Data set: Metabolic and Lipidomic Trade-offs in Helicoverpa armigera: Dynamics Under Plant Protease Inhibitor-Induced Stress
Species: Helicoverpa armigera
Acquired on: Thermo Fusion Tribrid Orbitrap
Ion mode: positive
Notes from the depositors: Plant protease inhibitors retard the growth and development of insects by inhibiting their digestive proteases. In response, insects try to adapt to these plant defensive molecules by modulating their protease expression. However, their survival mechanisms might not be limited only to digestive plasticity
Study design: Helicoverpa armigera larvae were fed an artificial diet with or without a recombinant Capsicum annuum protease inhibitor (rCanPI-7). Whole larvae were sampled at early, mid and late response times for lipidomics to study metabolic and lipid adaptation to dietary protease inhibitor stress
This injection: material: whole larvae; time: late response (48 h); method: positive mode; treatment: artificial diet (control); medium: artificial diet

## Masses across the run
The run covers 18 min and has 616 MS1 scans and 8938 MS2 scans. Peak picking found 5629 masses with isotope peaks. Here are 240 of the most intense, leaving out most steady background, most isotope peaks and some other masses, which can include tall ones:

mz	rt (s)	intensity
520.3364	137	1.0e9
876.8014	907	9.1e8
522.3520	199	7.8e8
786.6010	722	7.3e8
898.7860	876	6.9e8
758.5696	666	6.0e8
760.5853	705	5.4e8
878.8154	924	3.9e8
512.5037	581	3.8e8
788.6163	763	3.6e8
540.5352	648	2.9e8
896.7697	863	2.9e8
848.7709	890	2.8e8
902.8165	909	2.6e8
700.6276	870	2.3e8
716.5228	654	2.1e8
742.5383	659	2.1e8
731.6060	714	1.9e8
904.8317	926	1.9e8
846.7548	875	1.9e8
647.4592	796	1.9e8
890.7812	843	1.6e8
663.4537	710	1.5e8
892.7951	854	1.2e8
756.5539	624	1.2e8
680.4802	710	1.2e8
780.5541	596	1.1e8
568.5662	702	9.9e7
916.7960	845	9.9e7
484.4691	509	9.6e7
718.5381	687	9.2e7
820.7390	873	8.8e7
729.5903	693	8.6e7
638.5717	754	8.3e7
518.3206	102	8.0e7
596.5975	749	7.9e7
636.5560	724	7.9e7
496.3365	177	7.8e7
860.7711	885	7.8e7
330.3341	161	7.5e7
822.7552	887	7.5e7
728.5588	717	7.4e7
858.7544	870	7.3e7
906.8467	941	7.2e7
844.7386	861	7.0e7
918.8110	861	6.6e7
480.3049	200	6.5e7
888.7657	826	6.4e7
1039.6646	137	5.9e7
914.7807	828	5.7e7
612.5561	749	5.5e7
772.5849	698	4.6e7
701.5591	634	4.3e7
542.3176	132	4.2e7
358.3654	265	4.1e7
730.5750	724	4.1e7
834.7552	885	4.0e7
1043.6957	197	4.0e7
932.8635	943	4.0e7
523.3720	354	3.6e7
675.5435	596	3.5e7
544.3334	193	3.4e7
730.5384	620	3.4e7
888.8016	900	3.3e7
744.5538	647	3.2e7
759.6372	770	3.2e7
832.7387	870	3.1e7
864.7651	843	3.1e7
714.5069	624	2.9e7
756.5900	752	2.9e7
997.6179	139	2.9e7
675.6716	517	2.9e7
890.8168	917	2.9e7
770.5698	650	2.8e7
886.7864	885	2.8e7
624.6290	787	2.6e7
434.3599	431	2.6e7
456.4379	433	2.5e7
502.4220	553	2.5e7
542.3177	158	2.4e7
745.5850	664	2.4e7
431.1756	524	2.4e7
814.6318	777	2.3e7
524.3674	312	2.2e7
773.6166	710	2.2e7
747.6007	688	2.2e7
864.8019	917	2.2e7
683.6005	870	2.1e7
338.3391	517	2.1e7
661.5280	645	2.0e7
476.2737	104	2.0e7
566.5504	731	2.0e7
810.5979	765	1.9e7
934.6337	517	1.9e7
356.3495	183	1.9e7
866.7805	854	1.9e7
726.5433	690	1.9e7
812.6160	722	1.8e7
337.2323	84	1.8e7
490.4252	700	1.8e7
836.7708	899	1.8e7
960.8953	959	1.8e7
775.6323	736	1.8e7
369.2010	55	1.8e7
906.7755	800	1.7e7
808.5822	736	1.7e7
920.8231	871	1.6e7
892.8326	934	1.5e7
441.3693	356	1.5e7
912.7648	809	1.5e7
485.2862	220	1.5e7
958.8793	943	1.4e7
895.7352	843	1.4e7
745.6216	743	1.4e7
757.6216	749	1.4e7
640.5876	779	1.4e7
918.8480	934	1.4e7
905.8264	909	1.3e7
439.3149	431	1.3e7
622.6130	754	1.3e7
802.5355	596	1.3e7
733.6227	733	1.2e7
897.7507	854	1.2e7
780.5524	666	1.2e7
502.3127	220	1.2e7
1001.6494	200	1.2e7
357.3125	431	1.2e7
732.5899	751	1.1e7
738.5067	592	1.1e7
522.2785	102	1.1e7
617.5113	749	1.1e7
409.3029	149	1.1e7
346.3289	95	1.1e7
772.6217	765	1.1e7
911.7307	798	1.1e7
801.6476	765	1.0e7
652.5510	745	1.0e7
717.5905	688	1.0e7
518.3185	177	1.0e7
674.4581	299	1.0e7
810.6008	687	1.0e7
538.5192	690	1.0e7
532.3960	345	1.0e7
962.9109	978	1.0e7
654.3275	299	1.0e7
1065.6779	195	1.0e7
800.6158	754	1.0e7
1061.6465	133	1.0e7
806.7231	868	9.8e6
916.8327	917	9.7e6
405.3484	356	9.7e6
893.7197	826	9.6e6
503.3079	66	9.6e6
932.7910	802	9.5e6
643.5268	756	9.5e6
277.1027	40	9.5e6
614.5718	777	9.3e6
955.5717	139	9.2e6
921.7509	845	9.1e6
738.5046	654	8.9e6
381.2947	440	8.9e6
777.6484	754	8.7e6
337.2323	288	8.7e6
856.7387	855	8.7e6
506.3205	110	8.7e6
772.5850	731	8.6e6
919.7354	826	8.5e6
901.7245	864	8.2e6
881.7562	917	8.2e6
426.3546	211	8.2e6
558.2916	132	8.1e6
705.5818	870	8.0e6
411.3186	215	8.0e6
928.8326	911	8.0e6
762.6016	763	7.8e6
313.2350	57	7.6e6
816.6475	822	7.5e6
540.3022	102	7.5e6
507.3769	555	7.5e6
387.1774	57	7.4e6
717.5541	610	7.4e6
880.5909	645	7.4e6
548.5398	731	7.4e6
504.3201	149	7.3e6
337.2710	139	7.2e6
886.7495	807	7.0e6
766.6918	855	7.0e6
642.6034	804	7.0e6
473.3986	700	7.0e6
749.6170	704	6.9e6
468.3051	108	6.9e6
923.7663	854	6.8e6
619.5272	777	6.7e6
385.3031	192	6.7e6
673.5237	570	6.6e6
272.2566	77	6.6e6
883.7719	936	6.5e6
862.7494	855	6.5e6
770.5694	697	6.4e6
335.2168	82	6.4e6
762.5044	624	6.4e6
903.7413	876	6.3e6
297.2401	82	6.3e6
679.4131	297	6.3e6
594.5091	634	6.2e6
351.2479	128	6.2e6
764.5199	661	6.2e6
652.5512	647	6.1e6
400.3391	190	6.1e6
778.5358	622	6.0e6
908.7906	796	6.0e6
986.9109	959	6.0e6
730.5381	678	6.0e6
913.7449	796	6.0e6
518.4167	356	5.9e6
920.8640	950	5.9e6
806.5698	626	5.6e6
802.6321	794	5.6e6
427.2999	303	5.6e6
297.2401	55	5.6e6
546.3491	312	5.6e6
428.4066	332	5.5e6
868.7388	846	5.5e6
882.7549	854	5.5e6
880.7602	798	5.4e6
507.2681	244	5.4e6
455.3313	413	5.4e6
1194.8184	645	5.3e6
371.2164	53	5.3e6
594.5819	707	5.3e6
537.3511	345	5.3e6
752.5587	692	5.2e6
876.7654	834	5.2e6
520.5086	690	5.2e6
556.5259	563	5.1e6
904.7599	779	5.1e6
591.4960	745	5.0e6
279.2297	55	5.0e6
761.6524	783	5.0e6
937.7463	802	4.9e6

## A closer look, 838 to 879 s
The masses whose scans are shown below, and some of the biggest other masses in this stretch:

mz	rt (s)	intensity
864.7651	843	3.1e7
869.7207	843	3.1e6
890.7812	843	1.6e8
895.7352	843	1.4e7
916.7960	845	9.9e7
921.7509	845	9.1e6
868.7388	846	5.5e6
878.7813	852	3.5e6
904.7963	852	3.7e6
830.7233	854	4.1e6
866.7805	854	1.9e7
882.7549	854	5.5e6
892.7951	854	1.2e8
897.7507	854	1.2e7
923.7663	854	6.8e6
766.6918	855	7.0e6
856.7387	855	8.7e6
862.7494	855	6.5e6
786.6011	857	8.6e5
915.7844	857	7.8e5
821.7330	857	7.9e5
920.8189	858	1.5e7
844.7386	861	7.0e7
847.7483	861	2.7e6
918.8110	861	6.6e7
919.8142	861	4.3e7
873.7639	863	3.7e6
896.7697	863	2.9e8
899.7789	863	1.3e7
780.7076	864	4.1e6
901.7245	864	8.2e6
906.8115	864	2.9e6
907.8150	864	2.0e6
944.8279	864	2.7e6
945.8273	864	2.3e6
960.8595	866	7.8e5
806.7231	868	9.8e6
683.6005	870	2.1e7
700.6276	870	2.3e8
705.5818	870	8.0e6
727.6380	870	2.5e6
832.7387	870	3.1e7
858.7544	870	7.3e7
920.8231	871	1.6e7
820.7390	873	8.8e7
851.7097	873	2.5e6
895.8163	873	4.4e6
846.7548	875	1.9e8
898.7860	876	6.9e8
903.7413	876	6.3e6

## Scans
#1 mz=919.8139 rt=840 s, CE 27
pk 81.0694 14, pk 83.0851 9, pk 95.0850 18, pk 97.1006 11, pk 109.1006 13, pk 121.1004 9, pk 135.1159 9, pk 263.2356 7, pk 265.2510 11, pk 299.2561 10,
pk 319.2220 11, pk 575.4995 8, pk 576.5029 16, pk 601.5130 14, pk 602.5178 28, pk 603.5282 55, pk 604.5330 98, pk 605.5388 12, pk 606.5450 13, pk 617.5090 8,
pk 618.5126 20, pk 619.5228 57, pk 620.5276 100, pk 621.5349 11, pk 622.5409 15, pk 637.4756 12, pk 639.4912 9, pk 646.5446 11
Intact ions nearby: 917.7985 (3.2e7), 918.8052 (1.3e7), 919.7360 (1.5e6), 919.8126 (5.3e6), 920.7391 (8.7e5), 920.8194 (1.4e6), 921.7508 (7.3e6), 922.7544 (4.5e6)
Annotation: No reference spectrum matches. No formula scored well. By mass alone: 135.1159 C10H15+, 121.1004 C9H13+, 109.1006 C8H13+, 97.1006 C7H13+, 95.0850 C7H11+, 83.0851 C6H11+, 81.0694 C6H9+.

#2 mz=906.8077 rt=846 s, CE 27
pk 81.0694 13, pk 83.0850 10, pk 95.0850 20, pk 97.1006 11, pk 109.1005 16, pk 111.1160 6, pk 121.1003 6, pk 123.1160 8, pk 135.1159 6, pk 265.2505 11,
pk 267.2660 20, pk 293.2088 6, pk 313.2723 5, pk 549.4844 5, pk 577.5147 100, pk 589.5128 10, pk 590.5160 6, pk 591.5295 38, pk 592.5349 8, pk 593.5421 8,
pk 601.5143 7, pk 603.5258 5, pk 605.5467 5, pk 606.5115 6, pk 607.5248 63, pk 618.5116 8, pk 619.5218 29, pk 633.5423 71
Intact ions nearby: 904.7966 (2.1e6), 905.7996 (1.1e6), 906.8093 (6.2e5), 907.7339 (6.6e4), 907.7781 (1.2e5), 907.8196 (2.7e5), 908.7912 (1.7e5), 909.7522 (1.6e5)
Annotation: Best ion formula, uncertain: C56H106NO7+.

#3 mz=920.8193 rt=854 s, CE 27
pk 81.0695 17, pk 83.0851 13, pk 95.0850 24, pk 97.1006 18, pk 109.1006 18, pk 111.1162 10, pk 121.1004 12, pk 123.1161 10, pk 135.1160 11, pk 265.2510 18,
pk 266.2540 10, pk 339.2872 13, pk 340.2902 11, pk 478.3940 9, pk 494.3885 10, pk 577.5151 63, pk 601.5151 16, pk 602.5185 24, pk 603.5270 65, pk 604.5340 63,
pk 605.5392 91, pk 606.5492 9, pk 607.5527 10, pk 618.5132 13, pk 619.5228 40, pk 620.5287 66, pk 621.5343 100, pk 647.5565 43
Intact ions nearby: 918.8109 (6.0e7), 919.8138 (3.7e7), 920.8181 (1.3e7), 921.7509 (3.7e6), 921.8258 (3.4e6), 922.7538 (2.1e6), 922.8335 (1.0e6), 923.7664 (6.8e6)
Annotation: Best ion formula, uncertain: C57H108NO7+. The selected precursor is its M+2 isotope peak. Confidence 0.65.

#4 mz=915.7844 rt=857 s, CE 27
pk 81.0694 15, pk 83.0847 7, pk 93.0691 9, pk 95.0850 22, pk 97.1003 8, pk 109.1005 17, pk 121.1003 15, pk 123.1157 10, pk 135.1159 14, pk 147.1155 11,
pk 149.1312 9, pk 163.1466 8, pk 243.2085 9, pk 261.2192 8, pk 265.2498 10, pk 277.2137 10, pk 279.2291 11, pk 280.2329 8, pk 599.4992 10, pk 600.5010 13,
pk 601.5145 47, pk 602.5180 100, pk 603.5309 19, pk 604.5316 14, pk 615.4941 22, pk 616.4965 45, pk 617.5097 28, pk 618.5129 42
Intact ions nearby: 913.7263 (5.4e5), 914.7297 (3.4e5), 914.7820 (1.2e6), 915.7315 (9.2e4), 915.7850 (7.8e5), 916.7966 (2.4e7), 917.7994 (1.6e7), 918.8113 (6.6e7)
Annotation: Best ion formula, uncertain: C57H104NO7+.

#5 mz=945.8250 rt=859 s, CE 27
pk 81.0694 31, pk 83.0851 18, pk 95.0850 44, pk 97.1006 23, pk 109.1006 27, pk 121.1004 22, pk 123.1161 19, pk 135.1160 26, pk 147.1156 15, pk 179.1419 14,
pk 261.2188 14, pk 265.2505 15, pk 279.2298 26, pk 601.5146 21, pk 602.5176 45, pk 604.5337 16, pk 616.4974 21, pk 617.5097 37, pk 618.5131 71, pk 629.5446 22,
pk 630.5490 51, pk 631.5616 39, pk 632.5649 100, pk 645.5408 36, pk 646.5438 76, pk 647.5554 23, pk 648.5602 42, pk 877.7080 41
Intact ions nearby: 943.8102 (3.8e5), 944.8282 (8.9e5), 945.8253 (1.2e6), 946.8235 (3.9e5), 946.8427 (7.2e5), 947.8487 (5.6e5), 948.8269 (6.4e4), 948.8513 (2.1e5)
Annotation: Composition C58H109N2O7+; not identified further. This ion alone may not settle the call. Confidence 0.93.
Fragment ions:
  81.0694 C6H9+
  83.0851 C6H11+
  95.0850 C7H11+
  97.1006 C7H13+
  109.1006 C8H13+
  121.1004 C9H13+
  123.1161 C9H15+
  135.1160 C10H15+
  147.1156 C11H15+
  179.1419 C12H19O+
  261.2188 C18H29O+
  265.2505 C18H33O+
  279.2298 C18H31O2+

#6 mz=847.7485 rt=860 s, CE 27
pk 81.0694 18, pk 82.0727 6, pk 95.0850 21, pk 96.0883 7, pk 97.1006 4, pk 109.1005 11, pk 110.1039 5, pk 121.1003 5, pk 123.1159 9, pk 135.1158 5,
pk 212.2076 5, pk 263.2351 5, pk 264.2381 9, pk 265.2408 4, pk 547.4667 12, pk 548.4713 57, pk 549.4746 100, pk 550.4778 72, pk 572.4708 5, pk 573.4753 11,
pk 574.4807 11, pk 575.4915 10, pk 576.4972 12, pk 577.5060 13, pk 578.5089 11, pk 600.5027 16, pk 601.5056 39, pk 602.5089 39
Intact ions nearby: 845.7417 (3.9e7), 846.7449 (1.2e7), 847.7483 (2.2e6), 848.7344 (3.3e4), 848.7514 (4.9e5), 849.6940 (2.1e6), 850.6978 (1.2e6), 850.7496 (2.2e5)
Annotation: Composition C52H99N2O6+; not identified further. This ion alone may not settle the call. Confidence 0.96.
Fragment ions:
  81.0694 C6H9+
  95.0850 C7H11+
  97.1006 C7H13+
  109.1005 C8H13+
  121.1003 C9H13+
  123.1159 C9H15+
  135.1158 C10H15+
  263.2351 C18H31O+
  550.4778 C34H64NO4+
  573.4753 C32H65N2O6+
  574.4807 C36H64NO4+
  575.4915 C32H67N2O6+
  576.4972 C36H66NO4+
  578.5089 C36H68NO4+
  602.5089 C38H68NO4+

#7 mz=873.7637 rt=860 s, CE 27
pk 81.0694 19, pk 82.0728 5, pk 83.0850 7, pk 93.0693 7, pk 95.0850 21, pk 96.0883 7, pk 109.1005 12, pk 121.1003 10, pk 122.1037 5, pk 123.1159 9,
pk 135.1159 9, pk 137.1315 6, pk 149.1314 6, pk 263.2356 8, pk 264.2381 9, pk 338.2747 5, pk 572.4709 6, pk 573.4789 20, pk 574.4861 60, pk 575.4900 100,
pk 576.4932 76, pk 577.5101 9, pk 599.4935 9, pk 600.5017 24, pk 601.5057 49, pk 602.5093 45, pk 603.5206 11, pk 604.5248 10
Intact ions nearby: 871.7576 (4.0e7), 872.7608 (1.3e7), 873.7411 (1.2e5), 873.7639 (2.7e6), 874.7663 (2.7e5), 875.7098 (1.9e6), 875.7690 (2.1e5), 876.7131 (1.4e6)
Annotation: Composition C54H101N2O6+; not identified further. This ion alone may not settle the call. Confidence 0.97.
Fragment ions:
  81.0694 C6H9+
  83.0850 C6H11+
  93.0693 C7H9+
  95.0850 C7H11+
  109.1005 C8H13+
  121.1003 C9H13+
  123.1159 C9H15+
  135.1159 C10H15+
  137.1315 C10H17+
  149.1314 C11H17+
  263.2356 C18H31O+
  573.4789 C32H65N2O6+
  576.4932 C36H66NO4+
  577.5101 C32H69N2O6+
  599.4935 C34H67N2O6+
  602.5093 C38H68NO4+
  604.5248 C38H70NO4+

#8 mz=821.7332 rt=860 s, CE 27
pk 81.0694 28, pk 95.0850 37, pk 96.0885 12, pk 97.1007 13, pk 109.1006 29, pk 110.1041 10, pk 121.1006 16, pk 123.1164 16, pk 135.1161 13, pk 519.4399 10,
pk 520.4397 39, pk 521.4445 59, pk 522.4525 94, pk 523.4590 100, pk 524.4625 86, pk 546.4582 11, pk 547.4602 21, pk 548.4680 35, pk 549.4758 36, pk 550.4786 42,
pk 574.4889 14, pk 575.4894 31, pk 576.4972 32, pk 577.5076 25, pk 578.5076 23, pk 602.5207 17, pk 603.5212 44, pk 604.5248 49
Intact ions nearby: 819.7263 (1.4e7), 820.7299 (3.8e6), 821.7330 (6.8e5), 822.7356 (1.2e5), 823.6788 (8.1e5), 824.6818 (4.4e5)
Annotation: Composition C50H97N2O6+; not identified further. This ion alone may not settle the call. Confidence 0.96.
Fragment ions:
  81.0694 C6H9+
  95.0850 C7H11+
  97.1007 C7H13+
  109.1006 C8H13+
  121.1006 C9H13+
  123.1164 C9H15+
  135.1161 C10H15+
  519.4399 C33H59O4+
  522.4525 C32H60NO4+
  524.4625 C32H62NO4+
  547.4602 C30H63N2O6+
  548.4680 C34H62NO4+
  549.4758 C30H65N2O6+
  550.4786 C34H64NO4+
  576.4972 C36H66NO4+
  577.5076 C32H69N2O6+
  578.5076 C36H68NO4+
  604.5248 C38H70NO4+

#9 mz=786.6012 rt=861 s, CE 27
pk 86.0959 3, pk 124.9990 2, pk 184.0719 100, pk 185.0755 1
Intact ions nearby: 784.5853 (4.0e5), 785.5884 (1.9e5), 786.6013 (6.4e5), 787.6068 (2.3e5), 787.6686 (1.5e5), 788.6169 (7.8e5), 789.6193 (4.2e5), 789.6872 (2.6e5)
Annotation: Composition C44H85NO8P+; not identified further. Confidence 1.00. Likely class: Glycerophospholipids.
Fragment ions:
  184.0719 C5H15NO4P+

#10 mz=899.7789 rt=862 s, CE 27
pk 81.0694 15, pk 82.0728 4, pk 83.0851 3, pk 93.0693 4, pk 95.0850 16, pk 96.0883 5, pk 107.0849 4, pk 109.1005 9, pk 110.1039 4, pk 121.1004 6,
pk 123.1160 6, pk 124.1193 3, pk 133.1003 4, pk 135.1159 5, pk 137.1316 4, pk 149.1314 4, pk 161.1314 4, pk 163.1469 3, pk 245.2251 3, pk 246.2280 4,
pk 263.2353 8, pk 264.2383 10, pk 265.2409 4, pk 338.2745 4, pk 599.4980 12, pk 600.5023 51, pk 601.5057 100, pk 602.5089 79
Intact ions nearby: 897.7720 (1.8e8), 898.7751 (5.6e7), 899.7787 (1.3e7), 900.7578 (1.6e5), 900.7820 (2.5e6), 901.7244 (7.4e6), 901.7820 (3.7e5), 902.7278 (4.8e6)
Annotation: Composition C56H103N2O6+; not identified further. This ion alone may not settle the call. Confidence 0.94.
Fragment ions:
  81.0694 C6H9+
  93.0693 C7H9+
  95.0850 C7H11+
  109.1005 C8H13+
  121.1004 C9H13+
  123.1160 C9H15+
  135.1159 C10H15+
  263.2353 C18H31O+
  602.5089 C38H68NO4+

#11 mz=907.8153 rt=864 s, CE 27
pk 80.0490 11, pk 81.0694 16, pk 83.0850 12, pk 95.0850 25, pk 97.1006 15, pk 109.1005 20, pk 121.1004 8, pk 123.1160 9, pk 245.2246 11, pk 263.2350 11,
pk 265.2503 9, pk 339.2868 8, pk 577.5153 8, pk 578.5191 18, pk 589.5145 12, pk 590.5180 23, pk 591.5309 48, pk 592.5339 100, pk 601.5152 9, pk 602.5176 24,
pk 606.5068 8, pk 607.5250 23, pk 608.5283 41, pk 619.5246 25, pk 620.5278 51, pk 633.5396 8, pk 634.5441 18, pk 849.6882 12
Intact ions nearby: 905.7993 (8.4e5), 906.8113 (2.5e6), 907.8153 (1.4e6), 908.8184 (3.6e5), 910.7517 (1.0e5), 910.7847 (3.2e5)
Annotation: Composition C55H107N2O7+; not identified further. This ion alone may not settle the call. Confidence 0.95.
Fragment ions:
  80.0490 C5H6N+
  81.0694 C6H9+
  83.0850 C6H11+
  95.0850 C7H11+
  97.1006 C7H13+
  109.1005 C8H13+
  121.1004 C9H13+
  123.1160 C9H15+
  245.2246 C18H29+
  263.2350 C18H31O+
  265.2503 C18H33O+
  339.2868 C21H39O3+
  601.5152 C34H69N2O6+
  606.5068 C37H68NO5+

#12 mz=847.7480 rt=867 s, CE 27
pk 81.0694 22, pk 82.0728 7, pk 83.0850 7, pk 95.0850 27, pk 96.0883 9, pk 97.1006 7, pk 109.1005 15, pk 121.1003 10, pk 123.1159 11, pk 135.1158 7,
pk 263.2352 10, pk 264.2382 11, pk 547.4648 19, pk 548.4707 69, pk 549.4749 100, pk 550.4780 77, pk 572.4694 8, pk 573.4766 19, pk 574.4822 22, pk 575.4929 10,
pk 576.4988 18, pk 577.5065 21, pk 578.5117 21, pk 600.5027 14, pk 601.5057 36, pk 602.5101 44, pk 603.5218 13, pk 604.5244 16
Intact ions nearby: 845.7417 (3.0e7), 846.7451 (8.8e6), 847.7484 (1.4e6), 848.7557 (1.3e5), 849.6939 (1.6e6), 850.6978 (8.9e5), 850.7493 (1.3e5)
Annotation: Composition C52H99N2O6+; not identified further. This ion alone may not settle the call. Confidence 0.95.
Fragment ions:
  81.0694 C6H9+
  83.0850 C6H11+
  95.0850 C7H11+
  97.1006 C7H13+
  109.1005 C8H13+
  121.1003 C9H13+
  123.1159 C9H15+
  135.1158 C10H15+
  263.2352 C18H31O+
  550.4780 C34H64NO4+
  573.4766 C32H65N2O6+
  574.4822 C36H64NO4+
  575.4929 C32H67N2O6+
  576.4988 C36H66NO4+
  577.5065 C32H69N2O6+
  578.5117 C36H68NO4+
  602.5101 C38H68NO4+
  603.5218 C34H71N2O6+
  604.5244 C38H70NO4+

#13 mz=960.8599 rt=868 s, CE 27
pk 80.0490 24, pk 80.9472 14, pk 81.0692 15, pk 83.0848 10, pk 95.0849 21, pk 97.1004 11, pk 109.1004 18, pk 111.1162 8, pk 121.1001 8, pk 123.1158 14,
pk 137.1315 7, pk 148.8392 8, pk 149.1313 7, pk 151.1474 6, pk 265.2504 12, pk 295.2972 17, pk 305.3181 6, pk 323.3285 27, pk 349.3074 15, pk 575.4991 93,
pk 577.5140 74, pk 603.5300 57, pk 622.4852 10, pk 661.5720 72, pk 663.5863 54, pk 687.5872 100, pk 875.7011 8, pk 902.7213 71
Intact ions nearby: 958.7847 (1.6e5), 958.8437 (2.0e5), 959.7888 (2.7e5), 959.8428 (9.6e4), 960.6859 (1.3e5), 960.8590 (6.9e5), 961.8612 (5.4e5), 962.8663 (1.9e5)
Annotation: Best ion formula, uncertain: C60H114NO7+. Confidence 0.59.
Fragment ions:
  81.0692 C6H9+
  83.0848 C6H11+
  95.0849 C7H11+
  97.1004 C7H13+
  109.1004 C8H13+
  111.1162 C8H15+
  121.1001 C9H13+
  123.1158 C9H15+
  137.1315 C10H17+
  149.1313 C11H17+
  151.1474 C11H19+
  265.2504 C18H33O+
  295.2972 C20H39O+
  305.3181 C22H41+
  323.3285 C22H43O+
  349.3074 C23H41O2+
  575.4991 C37H67O4+
  577.5140 C37H69O4+
  603.5300 C39H71O4+
  661.5720 C42H77O5+
  663.5863 C42H79O5+
  687.5872 C44H79O5+

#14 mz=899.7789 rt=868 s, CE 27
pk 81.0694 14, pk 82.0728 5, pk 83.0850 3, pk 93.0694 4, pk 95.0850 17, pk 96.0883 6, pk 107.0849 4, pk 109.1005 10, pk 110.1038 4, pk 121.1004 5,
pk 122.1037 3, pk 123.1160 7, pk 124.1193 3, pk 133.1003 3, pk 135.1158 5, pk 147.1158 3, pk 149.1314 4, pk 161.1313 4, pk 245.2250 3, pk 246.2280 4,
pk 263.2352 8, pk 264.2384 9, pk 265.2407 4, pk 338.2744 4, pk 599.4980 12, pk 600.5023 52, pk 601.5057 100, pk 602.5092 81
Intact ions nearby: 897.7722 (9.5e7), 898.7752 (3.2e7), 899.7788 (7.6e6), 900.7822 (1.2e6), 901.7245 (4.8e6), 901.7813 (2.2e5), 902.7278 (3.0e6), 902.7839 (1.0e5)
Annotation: Composition C56H103N2O6+; not identified further. This ion alone may not settle the call. Confidence 0.96.
Fragment ions:
  81.0694 C6H9+
  93.0694 C7H9+
  95.0850 C7H11+
  107.0849 C8H11+
  109.1005 C8H13+
  121.1004 C9H13+
  123.1160 C9H15+
  135.1158 C10H15+
  149.1314 C11H17+
  263.2352 C18H31O+
  602.5092 C38H68NO4+

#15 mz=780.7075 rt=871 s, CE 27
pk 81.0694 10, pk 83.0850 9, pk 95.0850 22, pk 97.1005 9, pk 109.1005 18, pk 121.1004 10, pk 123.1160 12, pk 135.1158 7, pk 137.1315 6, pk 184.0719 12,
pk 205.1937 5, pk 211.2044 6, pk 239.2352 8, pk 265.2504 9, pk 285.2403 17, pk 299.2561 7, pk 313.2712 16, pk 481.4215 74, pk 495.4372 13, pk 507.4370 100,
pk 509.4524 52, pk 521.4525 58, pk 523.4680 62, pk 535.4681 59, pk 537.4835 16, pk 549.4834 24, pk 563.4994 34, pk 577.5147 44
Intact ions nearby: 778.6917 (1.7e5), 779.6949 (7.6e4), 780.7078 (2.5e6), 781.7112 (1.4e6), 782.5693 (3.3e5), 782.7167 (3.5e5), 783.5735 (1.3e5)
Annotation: Lipid: TG 45:1 (C48H90O6, [M+NH4]+). Sum composition; the individual chains are not resolved.
Fragment ions:
  81.0694 C6H9+
  83.0850 C6H11+
  95.0850 C7H11+
  97.1005 C7H13+
  109.1005 C8H13+
  121.1004 C9H13+
  123.1160 C9H15+
  135.1158 C10H15+
  137.1315 C10H17+
  205.1937 C15H25+
  211.2044 C14H27O+
  239.2352 C16H31O+
  265.2504 C18H33O+
  285.2403 C17H33O3+
  299.2561 C18H35O3+
  313.2712 C19H37O3+
  481.4215 C30H57O4+
  495.4372 C31H59O4+
  507.4370 C32H59O4+
  509.4524 C32H61O4+
  521.4525 C33H61O4+
  523.4680 C33H63O4+
  535.4681 C34H63O4+
  537.4835 C34H65O4+
  549.4834 C35H65O4+
  563.4994 C36H67O4+
  577.5147 C37H69O4+

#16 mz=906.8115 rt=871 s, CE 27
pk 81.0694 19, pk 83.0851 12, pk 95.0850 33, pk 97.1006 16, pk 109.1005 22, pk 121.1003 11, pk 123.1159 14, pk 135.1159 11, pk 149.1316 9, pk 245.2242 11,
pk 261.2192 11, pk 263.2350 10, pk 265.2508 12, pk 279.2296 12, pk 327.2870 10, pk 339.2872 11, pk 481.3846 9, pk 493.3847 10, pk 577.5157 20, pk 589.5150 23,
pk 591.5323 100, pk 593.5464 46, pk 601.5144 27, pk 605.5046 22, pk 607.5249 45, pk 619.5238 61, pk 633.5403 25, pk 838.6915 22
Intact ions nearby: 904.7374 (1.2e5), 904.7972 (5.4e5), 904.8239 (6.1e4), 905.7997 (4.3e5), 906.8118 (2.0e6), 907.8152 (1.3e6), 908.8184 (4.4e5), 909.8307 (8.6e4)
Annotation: Best ion formula, uncertain: C56H108NO7+.
Fragment ions:
  81.0694 C6H9+
  83.0851 C6H11+
  95.0850 C7H11+
  97.1006 C7H13+
  109.1005 C8H13+
  121.1003 C9H13+
  123.1159 C9H15+
  135.1159 C10H15+
  149.1316 C11H17+
  245.2242 C18H29+
  261.2192 C18H29O+
  263.2350 C18H31O+
  265.2508 C18H33O+
  279.2296 C18H31O2+
  327.2870 C20H39O3+
  339.2872 C21H39O3+
  481.3846 C29H53O5+
  493.3847 C30H53O5+
  577.5157 C37H69O4+
  589.5150 C38H69O4+
  591.5323 C38H71O4+
  593.5464 C38H73O4+
  607.5249 C38H71O5+
  619.5238 C39H71O5+
  633.5403 C40H73O5+

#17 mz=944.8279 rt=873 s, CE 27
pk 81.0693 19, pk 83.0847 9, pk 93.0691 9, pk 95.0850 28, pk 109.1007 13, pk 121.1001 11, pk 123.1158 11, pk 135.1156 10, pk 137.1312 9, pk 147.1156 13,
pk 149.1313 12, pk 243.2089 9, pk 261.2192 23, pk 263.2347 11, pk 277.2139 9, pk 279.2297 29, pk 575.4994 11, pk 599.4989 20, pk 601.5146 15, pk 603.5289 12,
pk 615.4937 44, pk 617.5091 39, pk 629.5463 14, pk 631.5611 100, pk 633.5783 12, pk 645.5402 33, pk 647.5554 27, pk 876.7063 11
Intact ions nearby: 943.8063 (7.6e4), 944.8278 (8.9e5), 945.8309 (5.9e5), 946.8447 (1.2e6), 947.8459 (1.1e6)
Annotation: Composition C59H110NO7+; not identified further. Confidence 0.95. Likely class: Glycerolipids.
Fragment ions:
  81.0693 C6H9+
  83.0847 C6H11+
  93.0691 C7H9+
  95.0850 C7H11+
  109.1007 C8H13+
  121.1001 C9H13+
  123.1158 C9H15+
  135.1156 C10H15+
  137.1312 C10H17+
  147.1156 C11H15+
  149.1313 C11H17+
  243.2089 C18H27+
  261.2192 C18H29O+
  263.2347 C18H31O+
  277.2139 C18H29O2+
  279.2297 C18H31O2+
  575.4994 C37H67O4+
  599.4989 C39H67O4+
  601.5146 C39H69O4+
  603.5289 C39H71O4+
  615.4937 C39H67O5+
  617.5091 C39H69O5+
  629.5463 C41H73O4+
  631.5611 C41H75O4+
  633.5783 C41H77O4+
  645.5402 C41H73O5+
  647.5554 C41H75O5+

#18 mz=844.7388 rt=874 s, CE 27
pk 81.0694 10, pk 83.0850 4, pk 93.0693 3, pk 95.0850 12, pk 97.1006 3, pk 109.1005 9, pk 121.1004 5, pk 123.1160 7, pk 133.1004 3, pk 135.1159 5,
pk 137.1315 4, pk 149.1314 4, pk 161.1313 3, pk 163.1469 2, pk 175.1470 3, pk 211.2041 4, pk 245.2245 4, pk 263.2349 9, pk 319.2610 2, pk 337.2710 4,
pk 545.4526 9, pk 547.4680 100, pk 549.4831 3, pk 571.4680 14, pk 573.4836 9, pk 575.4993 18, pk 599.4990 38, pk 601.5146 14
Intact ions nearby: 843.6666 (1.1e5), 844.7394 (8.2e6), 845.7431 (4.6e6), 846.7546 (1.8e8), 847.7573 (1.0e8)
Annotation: [M+NH4]+ of TG 50:4, C53H94O6 (rule-based lipid annotation).
Fragment ions:
  81.0694 C6H9+
  95.0850 C7H11+
  109.1005 C8H13+
  121.1004 C9H13+
  123.1160 C9H15+
  135.1159 C10H15+
  263.2349 C18H31O+
  337.2710 C21H37O3+
  545.4526 C35H61O4+
  547.4680 C35H63O4+
  571.4680 C37H63O4+
  573.4836 C37H65O4+
  575.4993 C37H67O4+
  599.4990 C39H67O4+
  601.5146 C39H69O4+

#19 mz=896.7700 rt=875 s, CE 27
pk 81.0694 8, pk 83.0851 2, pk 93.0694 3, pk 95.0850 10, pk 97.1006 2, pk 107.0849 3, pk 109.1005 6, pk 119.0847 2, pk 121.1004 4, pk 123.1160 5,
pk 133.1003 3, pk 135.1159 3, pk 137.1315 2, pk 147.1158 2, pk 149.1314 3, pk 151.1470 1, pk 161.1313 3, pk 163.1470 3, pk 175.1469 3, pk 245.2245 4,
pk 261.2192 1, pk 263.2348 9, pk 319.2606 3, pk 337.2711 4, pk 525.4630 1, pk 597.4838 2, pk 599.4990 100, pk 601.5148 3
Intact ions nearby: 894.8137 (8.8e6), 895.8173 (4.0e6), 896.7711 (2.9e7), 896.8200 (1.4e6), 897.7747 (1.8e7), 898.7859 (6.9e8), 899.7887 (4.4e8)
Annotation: [M+NH4]+ of TG 54:6, C57H98O6 (rule-based lipid annotation).
Fragment ions:
  81.0694 C6H9+
  95.0850 C7H11+
  109.1005 C8H13+
  121.1004 C9H13+
  123.1160 C9H15+
  263.2348 C18H31O+
  337.2711 C21H37O3+
  599.4990 C39H67O4+

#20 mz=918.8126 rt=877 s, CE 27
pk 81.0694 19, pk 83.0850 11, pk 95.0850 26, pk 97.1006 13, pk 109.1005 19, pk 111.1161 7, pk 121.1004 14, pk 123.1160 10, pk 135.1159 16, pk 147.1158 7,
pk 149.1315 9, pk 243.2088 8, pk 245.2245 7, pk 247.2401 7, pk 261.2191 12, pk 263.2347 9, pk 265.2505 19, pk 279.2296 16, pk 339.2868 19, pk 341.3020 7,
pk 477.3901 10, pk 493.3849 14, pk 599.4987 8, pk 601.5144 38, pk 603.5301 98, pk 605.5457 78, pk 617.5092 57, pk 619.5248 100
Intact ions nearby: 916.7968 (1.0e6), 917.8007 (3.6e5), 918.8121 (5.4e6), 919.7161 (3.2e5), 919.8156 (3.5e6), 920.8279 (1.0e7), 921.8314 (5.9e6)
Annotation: Likely formula C57H104O7 ([M+NH4]+, ion C57H108NO7+). Confidence 0.98. Likely class: Glycerolipids.
Fragment ions:
  81.0694 C6H9+
  83.0850 C6H11+
  95.0850 C7H11+
  97.1006 C7H13+
  109.1005 C8H13+
  111.1161 C8H15+
  121.1004 C9H13+
  123.1160 C9H15+
  135.1159 C10H15+
  147.1158 C11H15+
  149.1315 C11H17+
  243.2088 C18H27+
  245.2245 C18H29+
  247.2401 C18H31+
  261.2191 C18H29O+
  263.2347 C18H31O+
  265.2505 C18H33O+
  279.2296 C18H31O2+
  339.2868 C21H39O3+
  341.3020 C21H41O3+
  477.3901 C30H53O4+
  493.3849 C30H53O5+
  601.5144 C39H69O4+
  603.5301 C39H71O4+
  605.5457 C39H73O4+
  617.5092 C39H69O5+
  619.5248 C39H71O5+

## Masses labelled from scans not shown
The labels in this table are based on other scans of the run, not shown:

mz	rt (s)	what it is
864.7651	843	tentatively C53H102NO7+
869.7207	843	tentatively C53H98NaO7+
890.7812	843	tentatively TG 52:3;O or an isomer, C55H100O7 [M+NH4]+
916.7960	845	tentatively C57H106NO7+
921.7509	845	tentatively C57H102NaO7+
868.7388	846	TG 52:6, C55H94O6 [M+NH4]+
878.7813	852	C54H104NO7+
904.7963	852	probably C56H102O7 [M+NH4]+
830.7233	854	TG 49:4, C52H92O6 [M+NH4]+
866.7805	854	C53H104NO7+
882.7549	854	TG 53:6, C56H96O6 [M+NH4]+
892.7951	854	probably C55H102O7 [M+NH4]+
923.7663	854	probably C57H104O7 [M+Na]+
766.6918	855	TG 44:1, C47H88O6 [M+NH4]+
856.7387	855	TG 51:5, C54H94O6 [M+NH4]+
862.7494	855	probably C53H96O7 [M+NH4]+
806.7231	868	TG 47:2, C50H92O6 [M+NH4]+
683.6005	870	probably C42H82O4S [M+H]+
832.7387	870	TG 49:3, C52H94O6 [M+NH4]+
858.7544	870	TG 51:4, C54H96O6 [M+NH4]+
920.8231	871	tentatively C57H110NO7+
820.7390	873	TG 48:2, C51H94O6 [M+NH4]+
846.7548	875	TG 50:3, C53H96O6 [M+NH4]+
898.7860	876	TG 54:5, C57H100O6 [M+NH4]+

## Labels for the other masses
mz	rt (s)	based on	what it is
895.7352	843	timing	probably [M+Na]+ of the molecule that gives 890.7812 (tentatively TG 52:3;O or an isomer)
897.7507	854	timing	probably [M+Na]+ of the molecule that gives 892.7951 (C55H102O7)
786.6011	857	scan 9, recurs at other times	C44H85NO8P+ (perhaps background, or a peak's tail)
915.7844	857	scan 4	perhaps an isotope peak of C57H104NO7+
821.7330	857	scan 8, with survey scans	probably an isotope peak of 818.7229, and not the ion that its scan alone suggests
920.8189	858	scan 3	perhaps an isotope peak of C57H108NO7+
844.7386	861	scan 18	TG 50:4, C53H94O6 [M+NH4]+
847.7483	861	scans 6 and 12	probably C52H99N2O6+
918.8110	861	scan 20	probably C57H104O7 [M+NH4]+
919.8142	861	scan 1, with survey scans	probably an isotope peak of 918.8110
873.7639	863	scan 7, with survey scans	probably an isotope peak of 870.7543, and not the ion that its scan alone suggests
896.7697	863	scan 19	TG 54:6, C57H98O6 [M+NH4]+
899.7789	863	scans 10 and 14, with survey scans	probably an isotope peak of 896.7697, and not the ion that its scan alone suggests
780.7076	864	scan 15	TG 45:1, C48H90O6 [M+NH4]+
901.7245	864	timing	probably [M+Na]+ of the molecule that gives 896.7697 (TG 54:6)
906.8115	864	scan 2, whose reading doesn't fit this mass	unknown
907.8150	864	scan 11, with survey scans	probably an isotope peak of 906.8115, and not the ion that its scan alone suggests
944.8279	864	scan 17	C59H110NO7+
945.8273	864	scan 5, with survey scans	probably an isotope peak of 944.8279, and not the ion that its scan alone suggests
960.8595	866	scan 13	tentatively C60H114NO7+
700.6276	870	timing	probably [M+NH4]+ of the molecule that gives 683.6005 (C42H82O4S)
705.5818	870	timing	probably [M+Na]+ of the molecule that gives 683.6005 (C42H82O4S)
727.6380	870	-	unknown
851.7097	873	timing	probably [M+Na]+ of the molecule that gives 846.7548 (TG 50:3)
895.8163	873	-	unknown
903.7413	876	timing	probably [M+Na]+ of the molecule that gives 898.7860 (TG 54:5)

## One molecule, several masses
- At 843 s, 2 masses probably come from one molecule, tentatively TG 52:3;O or an isomer (C55H100O7): 890.7812 [M+NH4]+ and 895.7352 [M+Na]+.
- At 854 s, 2 masses probably come from one molecule, C55H102O7: 892.7951 [M+NH4]+ and 897.7507 [M+Na]+.
- At 863 s, 2 masses probably come from one molecule, TG 54:6 (C57H98O6): 896.7697 [M+NH4]+ and 901.7245 [M+Na]+.
- At 870 s, 3 masses probably come from one molecule, C42H82O4S: 683.6005 [M+H]+, 705.5818 [M+Na]+ and 700.6276 [M+NH4]+.
- At 875 s, 2 masses probably come from one molecule, TG 50:3 (C53H96O6): 846.7548 [M+NH4]+ and 851.7097 [M+Na]+.
- At 876 s, 2 masses probably come from one molecule, TG 54:5 (C57H100O6): 898.7860 [M+NH4]+ and 903.7413 [M+Na]+.